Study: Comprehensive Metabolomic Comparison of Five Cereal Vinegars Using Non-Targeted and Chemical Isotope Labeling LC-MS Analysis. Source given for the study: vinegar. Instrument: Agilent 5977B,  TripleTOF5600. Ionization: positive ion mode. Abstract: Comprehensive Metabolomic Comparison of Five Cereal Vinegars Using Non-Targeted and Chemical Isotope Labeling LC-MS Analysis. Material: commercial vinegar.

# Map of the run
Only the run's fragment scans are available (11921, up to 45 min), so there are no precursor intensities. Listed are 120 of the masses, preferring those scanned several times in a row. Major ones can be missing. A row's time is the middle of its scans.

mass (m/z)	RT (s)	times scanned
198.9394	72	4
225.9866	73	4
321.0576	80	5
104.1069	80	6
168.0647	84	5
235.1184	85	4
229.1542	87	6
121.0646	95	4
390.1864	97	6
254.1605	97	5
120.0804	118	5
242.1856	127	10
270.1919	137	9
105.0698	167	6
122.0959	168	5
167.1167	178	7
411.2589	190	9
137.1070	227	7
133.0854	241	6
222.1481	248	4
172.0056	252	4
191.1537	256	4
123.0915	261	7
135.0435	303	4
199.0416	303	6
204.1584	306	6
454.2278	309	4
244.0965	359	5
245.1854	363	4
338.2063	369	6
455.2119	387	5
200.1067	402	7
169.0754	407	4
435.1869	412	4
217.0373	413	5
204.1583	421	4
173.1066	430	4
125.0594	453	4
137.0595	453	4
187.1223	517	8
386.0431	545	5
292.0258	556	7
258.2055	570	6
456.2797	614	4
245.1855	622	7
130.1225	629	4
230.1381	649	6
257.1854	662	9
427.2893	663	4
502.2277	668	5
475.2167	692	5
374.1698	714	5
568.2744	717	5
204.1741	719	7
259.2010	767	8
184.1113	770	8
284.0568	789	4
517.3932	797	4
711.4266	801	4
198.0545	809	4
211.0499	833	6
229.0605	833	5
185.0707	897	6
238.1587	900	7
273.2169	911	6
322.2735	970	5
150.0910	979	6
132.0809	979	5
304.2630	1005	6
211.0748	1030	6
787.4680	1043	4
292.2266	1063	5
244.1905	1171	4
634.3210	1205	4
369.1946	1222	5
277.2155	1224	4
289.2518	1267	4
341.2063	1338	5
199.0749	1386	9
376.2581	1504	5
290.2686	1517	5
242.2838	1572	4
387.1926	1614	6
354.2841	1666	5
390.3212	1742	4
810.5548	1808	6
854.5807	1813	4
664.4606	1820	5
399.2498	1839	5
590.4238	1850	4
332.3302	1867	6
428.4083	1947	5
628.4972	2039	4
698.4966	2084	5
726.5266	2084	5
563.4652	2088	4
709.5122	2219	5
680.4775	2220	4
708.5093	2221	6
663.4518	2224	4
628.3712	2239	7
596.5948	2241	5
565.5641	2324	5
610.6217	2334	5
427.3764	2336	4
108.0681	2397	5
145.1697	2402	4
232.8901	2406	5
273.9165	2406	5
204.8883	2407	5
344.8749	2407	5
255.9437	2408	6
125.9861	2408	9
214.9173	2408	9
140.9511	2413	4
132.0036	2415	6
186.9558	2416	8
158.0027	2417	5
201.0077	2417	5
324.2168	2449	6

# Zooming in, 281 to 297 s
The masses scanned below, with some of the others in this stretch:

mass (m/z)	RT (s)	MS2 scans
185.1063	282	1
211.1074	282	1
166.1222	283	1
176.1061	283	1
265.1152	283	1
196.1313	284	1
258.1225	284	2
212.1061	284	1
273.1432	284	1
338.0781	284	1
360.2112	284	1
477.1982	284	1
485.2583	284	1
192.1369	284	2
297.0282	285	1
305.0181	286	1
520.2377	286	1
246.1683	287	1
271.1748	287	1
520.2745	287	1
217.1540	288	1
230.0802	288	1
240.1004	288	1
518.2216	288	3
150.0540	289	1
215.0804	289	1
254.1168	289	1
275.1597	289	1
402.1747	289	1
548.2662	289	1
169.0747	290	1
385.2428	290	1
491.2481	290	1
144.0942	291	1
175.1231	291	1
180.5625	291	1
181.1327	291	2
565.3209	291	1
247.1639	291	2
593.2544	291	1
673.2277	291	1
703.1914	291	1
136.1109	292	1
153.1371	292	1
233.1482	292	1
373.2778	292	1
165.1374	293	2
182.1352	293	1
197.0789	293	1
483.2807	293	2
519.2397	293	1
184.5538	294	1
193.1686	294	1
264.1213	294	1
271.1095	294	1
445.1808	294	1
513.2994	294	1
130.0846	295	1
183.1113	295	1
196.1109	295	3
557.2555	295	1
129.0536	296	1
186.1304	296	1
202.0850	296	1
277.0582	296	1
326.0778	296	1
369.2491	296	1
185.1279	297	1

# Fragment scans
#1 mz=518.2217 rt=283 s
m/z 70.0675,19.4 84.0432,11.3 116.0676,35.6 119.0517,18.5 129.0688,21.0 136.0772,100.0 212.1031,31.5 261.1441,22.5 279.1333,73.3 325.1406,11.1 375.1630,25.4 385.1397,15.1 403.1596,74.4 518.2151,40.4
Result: Ion C24H32N5O8+, likely [M+H]+ of C24H31N5O8; structure open. This scan alone may not settle the call.
Ranked candidates for C24H31N5O8 [M+H]+: 13% NC(=O)CCC(NC(=O)C1CCC(=O)N1)C(=O)NC(Cc1ccc(O)cc1)C(=O)N1CCCC1C(=O)O (in silico) | 87% none of these
Peak assignments: 129.0688 C10H9+ | 212.1031 C9H14N3O3+ | 261.1441 C11H21N2O5+ | 279.1333 C14H19N2O4+ | 325.1406 C15H21N2O6+ | 375.1630 C15H25N3O8+• | 385.1397 C20H21N2O6+ | 403.1596 C19H23N4O6+

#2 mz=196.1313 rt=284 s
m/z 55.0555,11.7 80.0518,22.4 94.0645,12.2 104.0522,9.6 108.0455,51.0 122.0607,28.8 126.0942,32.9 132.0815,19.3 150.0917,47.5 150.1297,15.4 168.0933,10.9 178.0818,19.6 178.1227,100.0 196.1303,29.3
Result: Best ion formula, uncertain: C11H18NO2+.
Ranked candidates for C11H17NO2 [M+H]+: 13% Ganoine, CC(C)CCn1c(C=O)ccc1CO | 6% Phlebopine B, CCC(C)Cn1c(C=O)ccc1CO | 81% none of these
Peak assignments: 94.0645 C6H8N+ | 108.0455 C6H6NO+ loss of C5H12O | 122.0607 C7H8NO+ loss of C4H10O | 132.0815 C9H10N+ | 150.0917 C9H12NO+ loss of C2H6O | 178.1227 C11H16NO+ loss of H2O

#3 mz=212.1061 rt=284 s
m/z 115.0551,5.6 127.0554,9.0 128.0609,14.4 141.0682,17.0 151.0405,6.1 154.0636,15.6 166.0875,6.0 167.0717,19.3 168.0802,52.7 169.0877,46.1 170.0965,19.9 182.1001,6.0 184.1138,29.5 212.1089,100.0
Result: Best ion formula, uncertain: C14H14NO+. The call may need more than this one scan.
Peak assignments: 115.0551 C9H7+ loss of C5H7NO | 127.0554 C10H7+ loss of C4H7NO | 168.0802 C12H10N+ loss of C2H4O | 169.0877 C12H11N+• | 170.0965 C12H12N+ loss of C2H2O | 212.1089 C14H14NO+ precursor

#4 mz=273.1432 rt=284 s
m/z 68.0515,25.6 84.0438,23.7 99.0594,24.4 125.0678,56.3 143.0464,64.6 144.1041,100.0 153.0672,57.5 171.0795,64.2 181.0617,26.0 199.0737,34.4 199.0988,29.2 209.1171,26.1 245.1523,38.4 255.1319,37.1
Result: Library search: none. No confident formula. Low-mass fragments fit 84.0438 C4H6NO+. Often a marker: 84.0438 (glutamate or glutamine fragment); isomers are possible.

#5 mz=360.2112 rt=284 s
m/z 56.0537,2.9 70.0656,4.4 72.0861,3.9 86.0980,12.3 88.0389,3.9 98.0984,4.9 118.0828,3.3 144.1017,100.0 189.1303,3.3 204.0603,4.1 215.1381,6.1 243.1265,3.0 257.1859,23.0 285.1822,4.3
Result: Ion C16H30N3O6+, likely [M+H]+ of C16H29N3O6; structure open.
Peak assignments: 70.0656 C4H8N+ | 144.1017 C7H14NO2+ | 204.0603 C6H10N3O5+ | 215.1381 C10H19N2O3+ | 257.1859 C13H25N2O3+ | 285.1822 C14H25N2O4+ loss of C2H5NO2

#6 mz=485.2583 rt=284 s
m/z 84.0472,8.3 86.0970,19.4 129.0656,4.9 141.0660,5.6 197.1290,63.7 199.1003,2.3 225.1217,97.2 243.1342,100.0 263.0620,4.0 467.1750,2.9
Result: Best ion formula, uncertain: C22H37N4O8+.
Peak assignments: 86.0970 C5H12N+ | 129.0656 C5H9N2O2+ | 141.0660 C6H9N2O2+ | 197.1290 C10H17N2O2+ | 243.1342 C11H19N2O4+

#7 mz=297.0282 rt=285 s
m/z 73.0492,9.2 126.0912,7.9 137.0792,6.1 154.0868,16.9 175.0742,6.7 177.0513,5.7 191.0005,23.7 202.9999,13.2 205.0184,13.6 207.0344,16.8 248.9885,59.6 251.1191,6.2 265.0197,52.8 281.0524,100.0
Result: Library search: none. No confident formula.

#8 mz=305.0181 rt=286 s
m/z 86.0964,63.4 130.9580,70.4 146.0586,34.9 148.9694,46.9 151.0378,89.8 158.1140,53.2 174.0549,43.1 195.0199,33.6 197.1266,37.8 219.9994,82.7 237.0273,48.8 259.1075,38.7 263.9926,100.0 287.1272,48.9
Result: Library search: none. No confident formula. Low-mass fragments fit 86.0964 C5H12N+. Often a marker: 86.0964 (leucine or isoleucine immonium); isomers are possible.

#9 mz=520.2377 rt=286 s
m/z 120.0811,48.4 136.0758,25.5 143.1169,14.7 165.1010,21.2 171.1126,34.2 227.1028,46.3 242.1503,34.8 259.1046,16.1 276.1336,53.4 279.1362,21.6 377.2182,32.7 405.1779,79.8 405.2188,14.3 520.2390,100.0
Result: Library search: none. No confident formula. Low-mass fragments fit 120.0811 C8H10N+. Often a marker: 120.0811 (phenylalanine immonium); isomers are possible.

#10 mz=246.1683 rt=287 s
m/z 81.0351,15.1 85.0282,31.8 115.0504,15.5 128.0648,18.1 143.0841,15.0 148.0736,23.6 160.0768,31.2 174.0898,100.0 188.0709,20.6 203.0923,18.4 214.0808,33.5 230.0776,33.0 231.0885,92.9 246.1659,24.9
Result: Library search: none. No confident formula. Low-mass fragments fit 85.0282 C4H5O2+.

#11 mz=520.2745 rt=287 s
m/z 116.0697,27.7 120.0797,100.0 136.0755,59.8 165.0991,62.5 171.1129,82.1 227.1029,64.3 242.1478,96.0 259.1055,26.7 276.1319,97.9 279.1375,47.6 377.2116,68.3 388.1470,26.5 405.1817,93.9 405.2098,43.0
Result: Best ion formula, uncertain: C25H38N5O7+.
Ranked candidates for C25H37N5O7 [M+H]+: 6% CC(C)CC(NC(=O)C(CCC(N)=O)NC(=O)C(N)Cc1ccc(O)cc1)C(=O)N1CCCC1C(=O)O | 5% CCC(C)C(NC(=O)C(CCC(N)=O)NC(=O)C(N)Cc1ccc(O)cc1)C(=O)N1CCCC1C(=O)O | 89% none of these
Peak assignments: 136.0755 C8H10NO+ | 165.0991 C4H13N4O3+ | 171.1129 C8H15N2O2+ | 227.1029 C10H15N2O4+ | 242.1478 C6H20N5O5+ | 279.1375 C19H19O2+ | 377.2116 C23H27N3O2+• | 405.1817 C24H25N2O4+

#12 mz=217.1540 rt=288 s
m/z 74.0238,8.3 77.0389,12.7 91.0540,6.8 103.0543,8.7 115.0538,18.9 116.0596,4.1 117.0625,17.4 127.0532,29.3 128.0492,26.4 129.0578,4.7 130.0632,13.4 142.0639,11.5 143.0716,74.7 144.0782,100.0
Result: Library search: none. No confident formula. Low-mass fragments fit 74.0238 C2H4NO2+.

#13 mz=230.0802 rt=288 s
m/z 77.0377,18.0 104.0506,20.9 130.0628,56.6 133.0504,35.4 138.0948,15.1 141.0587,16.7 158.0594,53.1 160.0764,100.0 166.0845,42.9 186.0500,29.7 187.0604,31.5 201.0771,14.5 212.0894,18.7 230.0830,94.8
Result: Ion C13H12NO3+, likely [M+H]+ of C13H11NO3; structure open.

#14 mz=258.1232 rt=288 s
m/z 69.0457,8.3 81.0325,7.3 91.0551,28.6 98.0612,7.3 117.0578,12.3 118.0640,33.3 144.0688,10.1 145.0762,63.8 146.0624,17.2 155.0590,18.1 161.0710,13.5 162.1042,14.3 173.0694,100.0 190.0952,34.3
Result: Ion C14H16N3O2+, likely [M+H]+ of C14H15N3O2; structure open.

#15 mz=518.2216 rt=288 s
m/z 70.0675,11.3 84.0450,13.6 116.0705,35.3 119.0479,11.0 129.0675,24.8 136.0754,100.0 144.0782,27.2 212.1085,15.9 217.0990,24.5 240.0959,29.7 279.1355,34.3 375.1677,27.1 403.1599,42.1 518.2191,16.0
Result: Ion C24H32N5O8+, likely [M+H]+ of C24H31N5O8; structure open. Class: Polypeptides.
Ranked candidates for C24H31N5O8 [M+H]+: 14% NC(=O)CCC(NC(=O)C1CCC(=O)N1)C(=O)NC(Cc1ccc(O)cc1)C(=O)N1CCCC1C(=O)O (in silico) | 86% none of these
Peak assignments: 84.0450 C4H6NO+ | 116.0705 C5H10NO2+ | 119.0479 C6H5N3+• | 136.0754 C8H10NO+ | 212.1085 C14H14NO+ | 279.1355 C14H19N2O4+ | 375.1677 C18H23N4O5+ | 403.1599 C19H23N4O6+ | 518.2191 C24H32N5O8+ precursor

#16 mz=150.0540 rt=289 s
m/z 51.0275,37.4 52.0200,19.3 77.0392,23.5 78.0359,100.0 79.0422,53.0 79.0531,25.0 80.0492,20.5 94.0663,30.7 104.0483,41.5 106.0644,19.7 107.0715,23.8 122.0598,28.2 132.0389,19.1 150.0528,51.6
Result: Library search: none. No confident formula. Mass differences fit CO to 122.0598, CO2 to 106.0644, CH2O2 to 104.0483. Low-mass fragments fit 94.0663 C6H8N+, 80.0492 C5H6N+, 77.0392 C6H5+.

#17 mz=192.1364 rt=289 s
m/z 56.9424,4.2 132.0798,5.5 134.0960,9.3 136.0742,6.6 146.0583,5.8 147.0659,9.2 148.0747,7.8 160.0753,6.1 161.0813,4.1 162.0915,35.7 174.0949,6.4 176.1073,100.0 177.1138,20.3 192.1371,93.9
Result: Ion C12H18NO+, likely [M+H]+ of C12H17NO; structure open. This scan alone may not settle the call.
Peak assignments: 132.0798 C9H10N+ loss of C3H8O | 134.0960 C9H12N+ loss of C3H6O | 148.0747 C9H10NO+ loss of C3H8 | 162.0915 C10H12NO+ loss of C2H6 | 176.1073 C11H14NO+ loss of CH4 | 192.1371 C12H18NO+ precursor

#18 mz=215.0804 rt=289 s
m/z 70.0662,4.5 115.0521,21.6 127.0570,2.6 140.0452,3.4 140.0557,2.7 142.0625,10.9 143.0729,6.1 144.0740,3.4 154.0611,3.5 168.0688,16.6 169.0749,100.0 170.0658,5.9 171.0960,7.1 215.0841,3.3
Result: Best ion formula, uncertain: C12H11N2O2+. The call may need more than this one scan.

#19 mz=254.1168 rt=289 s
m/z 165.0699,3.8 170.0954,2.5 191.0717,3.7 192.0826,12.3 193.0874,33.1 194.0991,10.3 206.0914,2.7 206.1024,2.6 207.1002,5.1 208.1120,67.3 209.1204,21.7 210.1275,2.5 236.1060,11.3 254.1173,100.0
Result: Ion C16H16NO2+, likely [M+H]+ of C16H15NO2; structure open.
Peak assignments: 165.0699 C13H9+ loss of C3H7NO2 | 193.0874 C14H11N+• | 208.1120 C15H14N+ loss of CH2O2 | 209.1204 C15H15N+• | 236.1060 C16H14NO+ loss of H2O | 254.1173 C16H16NO2+ precursor

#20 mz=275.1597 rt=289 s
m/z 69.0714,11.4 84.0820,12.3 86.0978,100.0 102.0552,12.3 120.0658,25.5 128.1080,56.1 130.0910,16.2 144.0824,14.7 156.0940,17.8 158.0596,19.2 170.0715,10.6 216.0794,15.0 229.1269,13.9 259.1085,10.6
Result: Best ion formula, uncertain: C12H23N2O5+.

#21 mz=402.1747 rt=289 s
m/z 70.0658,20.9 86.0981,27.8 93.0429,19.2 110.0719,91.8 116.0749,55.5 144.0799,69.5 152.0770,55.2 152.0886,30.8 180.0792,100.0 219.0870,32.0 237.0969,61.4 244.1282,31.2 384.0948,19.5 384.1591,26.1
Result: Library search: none. No confident formula. Low-mass fragments fit 70.0658 C4H8N+. Often a marker: 70.0658 (proline immonium); isomers are possible.

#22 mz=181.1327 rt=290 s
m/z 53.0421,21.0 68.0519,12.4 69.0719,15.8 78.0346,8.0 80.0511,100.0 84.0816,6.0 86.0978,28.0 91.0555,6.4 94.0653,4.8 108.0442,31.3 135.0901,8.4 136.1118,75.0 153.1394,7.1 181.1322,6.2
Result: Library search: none. No confident formula. Mass differences fit CH3NO to 136.1118. Low-mass fragments fit 153.1394 C9H17N2+, 136.1118 C9H14N+, 84.0816 C5H10N+, 78.0346 C5H4N+.

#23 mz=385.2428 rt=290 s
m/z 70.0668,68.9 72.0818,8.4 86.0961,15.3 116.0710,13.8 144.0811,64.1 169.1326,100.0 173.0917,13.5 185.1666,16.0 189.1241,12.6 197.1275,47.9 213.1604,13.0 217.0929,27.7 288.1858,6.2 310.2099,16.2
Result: Ion C18H33N4O5+, likely [M+H]+ of C18H32N4O5; structure open. Class: Polypeptides.
Ranked candidates for C18H32N4O5 [M+H]+: 9% CC(C)CC(NC(=O)C(NC(=O)C1CCCN1)C(C)C)C(=O)NCC(=O)O (in silico) | 6% CCC(C)C(NC(=O)C(NC(=O)C1CCCN1)C(C)C)C(=O)NCC(=O)O (in silico) | 85% none of these
Peak assignments: 72.0818 C4H10N+ | 86.0961 C5H12N+ | 116.0710 C5H10NO2+ | 144.0811 C10H10N+ | 169.1326 C9H17N2O+ | 173.0917 C7H13N2O3+ | 189.1241 C8H17N2O3+ | 197.1275 C10H17N2O2+ | 213.1604 C11H21N2O2+ | 217.0929 C7H13N4O4+

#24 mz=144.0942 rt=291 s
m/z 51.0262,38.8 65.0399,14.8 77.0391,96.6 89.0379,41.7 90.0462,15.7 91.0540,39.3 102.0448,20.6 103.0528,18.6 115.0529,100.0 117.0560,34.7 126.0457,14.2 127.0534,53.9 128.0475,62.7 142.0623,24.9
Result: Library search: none. No confident formula. Low-mass fragments fit 91.0540 C7H7+, 77.0391 C6H5+. Often a marker: 91.0540 (benzyl or tropylium); isomers are possible.

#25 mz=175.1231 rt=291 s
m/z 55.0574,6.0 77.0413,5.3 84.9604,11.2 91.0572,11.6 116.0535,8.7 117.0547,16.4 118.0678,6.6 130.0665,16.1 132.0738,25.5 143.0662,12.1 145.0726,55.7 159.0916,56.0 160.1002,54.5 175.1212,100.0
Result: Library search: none. No confident formula. Mass differences fit C2H7N to 130.0665. Low-mass fragments fit 159.0916 C10H11N2+. Often a marker: 159.0916 (tryptophan immonium); isomers are possible.

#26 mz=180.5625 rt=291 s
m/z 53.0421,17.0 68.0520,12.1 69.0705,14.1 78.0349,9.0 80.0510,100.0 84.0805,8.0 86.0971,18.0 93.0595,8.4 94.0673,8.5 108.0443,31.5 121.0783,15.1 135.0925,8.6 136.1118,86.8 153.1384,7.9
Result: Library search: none. No confident formula.

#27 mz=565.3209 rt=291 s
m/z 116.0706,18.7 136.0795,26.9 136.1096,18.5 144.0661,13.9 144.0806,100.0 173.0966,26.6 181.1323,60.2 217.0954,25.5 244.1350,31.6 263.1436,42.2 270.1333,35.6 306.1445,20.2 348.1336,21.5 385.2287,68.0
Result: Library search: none. No confident formula. Low-mass fragments fit 144.0806 C10H10N+, 144.0661 C6H10NO3+, 116.0706 C5H10NO2+.

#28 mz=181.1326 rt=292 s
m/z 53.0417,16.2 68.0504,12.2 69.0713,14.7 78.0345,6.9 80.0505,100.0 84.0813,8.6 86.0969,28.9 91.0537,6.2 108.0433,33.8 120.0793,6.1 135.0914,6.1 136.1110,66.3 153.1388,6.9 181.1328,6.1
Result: The ion is C10H17N2O+.
Peak assignments: 68.0504 C4H6N+ | 78.0345 C5H4N+ | 80.0505 C5H6N+ | 84.0813 C5H10N+ loss of C5H7NO | 86.0969 C5H12N+ loss of C5H5NO | 91.0537 C7H7+ loss of C3H10N2O | 108.0433 C6H6NO+ loss of C4H11N | 135.0914 C8H11N2+ loss of C2H6O | 153.1388 C9H17N2+ loss of CO | 181.1328 C10H17N2O+ precursor

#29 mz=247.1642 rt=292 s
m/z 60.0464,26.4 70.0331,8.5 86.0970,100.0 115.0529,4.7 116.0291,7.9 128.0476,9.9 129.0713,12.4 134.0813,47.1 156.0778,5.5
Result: Ion C11H23N2O4+, likely [M+H]+ of C11H22N2O4; structure open. Class: Carboxylic acids and derivatives. This scan alone may not settle the call.
Peak assignments: 86.0970 C5H12N+ | 134.0813 C5H12NO3+

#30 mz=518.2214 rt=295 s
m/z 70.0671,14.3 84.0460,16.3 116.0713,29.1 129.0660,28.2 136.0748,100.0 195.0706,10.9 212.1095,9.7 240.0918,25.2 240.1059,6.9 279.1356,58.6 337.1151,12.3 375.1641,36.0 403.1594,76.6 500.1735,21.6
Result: Ion C24H32N5O8+, likely [M+H]+ of C24H31N5O8; structure open. Class: Polypeptides.
Ranked candidates for C24H31N5O8 [M+H]+: 14% NC(=O)CCC(NC(=O)C1CCC(=O)N1)C(=O)NC(Cc1ccc(O)cc1)C(=O)N1CCCC1C(=O)O (in silico) | 86% none of these
Peak assignments: 116.0713 C5H10NO2+ | 129.0660 C5H9N2O2+ | 240.0918 C19H12+• | 279.1356 C14H19N2O4+ | 337.1151 C14H17N4O6+ | 403.1594 C19H23N4O6+

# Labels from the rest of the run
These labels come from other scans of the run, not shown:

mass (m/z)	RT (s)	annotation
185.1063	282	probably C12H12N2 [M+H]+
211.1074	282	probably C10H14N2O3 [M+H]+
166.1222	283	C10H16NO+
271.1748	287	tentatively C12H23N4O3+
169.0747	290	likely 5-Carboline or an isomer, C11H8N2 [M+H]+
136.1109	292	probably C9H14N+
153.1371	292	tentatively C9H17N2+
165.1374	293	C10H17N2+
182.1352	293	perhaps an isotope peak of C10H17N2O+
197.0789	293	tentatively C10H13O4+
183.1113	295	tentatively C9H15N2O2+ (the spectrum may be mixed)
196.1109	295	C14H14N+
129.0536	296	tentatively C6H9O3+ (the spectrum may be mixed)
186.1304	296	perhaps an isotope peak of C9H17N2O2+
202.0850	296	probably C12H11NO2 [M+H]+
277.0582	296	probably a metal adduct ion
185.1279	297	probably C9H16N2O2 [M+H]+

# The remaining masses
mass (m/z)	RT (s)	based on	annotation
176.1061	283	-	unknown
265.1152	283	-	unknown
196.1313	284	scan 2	tentatively C11H18NO2+
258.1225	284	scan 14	probably C14H15N3O2 [M+H]+
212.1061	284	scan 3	tentatively C14H14NO+
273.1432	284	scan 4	unknown
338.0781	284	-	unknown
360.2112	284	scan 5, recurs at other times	probably C16H29N3O6 [M+H]+ (perhaps background, or a peak's tail)
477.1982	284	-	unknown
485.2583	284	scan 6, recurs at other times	tentatively C22H37N4O8+ (perhaps background, or a peak's tail)
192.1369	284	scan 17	probably C12H17NO [M+H]+
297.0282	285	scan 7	unknown
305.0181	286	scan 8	unknown
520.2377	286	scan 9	unknown
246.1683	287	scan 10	unknown
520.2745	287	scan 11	tentatively C25H38N5O7+
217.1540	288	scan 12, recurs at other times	unknown (perhaps background, or a peak's tail)
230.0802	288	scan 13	probably C13H11NO3 [M+H]+
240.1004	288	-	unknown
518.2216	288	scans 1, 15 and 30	probably C24H31N5O8 [M+H]+
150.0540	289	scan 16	unknown
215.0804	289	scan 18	tentatively C12H11N2O2+
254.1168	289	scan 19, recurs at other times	probably C16H15NO2 [M+H]+ (perhaps background, or a peak's tail)
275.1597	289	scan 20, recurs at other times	tentatively C12H23N2O5+ (perhaps background, or a peak's tail)
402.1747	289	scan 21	unknown
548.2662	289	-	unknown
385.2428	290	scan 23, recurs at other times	probably C18H32N4O5 [M+H]+ (perhaps background, or a peak's tail)
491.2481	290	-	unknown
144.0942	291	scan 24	unknown
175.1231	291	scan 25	unknown
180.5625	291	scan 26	unknown
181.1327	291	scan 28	C10H17N2O+
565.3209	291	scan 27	unknown
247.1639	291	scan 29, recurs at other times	probably C11H22N2O4 [M+H]+ (perhaps background, or a peak's tail)
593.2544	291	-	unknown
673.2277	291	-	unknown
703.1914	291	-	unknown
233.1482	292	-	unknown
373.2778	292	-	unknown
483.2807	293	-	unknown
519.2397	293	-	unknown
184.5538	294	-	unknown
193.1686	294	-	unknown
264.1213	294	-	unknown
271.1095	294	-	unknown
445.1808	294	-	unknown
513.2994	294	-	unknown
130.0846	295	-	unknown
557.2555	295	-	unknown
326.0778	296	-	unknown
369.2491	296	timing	probably [2M+H]+ of the molecule that gives 185.1279 (C9H16N2O2)

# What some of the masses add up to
- At 297 s, 2 masses probably come from one molecule, C9H16N2O2: 185.1279 [M+H]+ and 369.2491 [2M+H]+.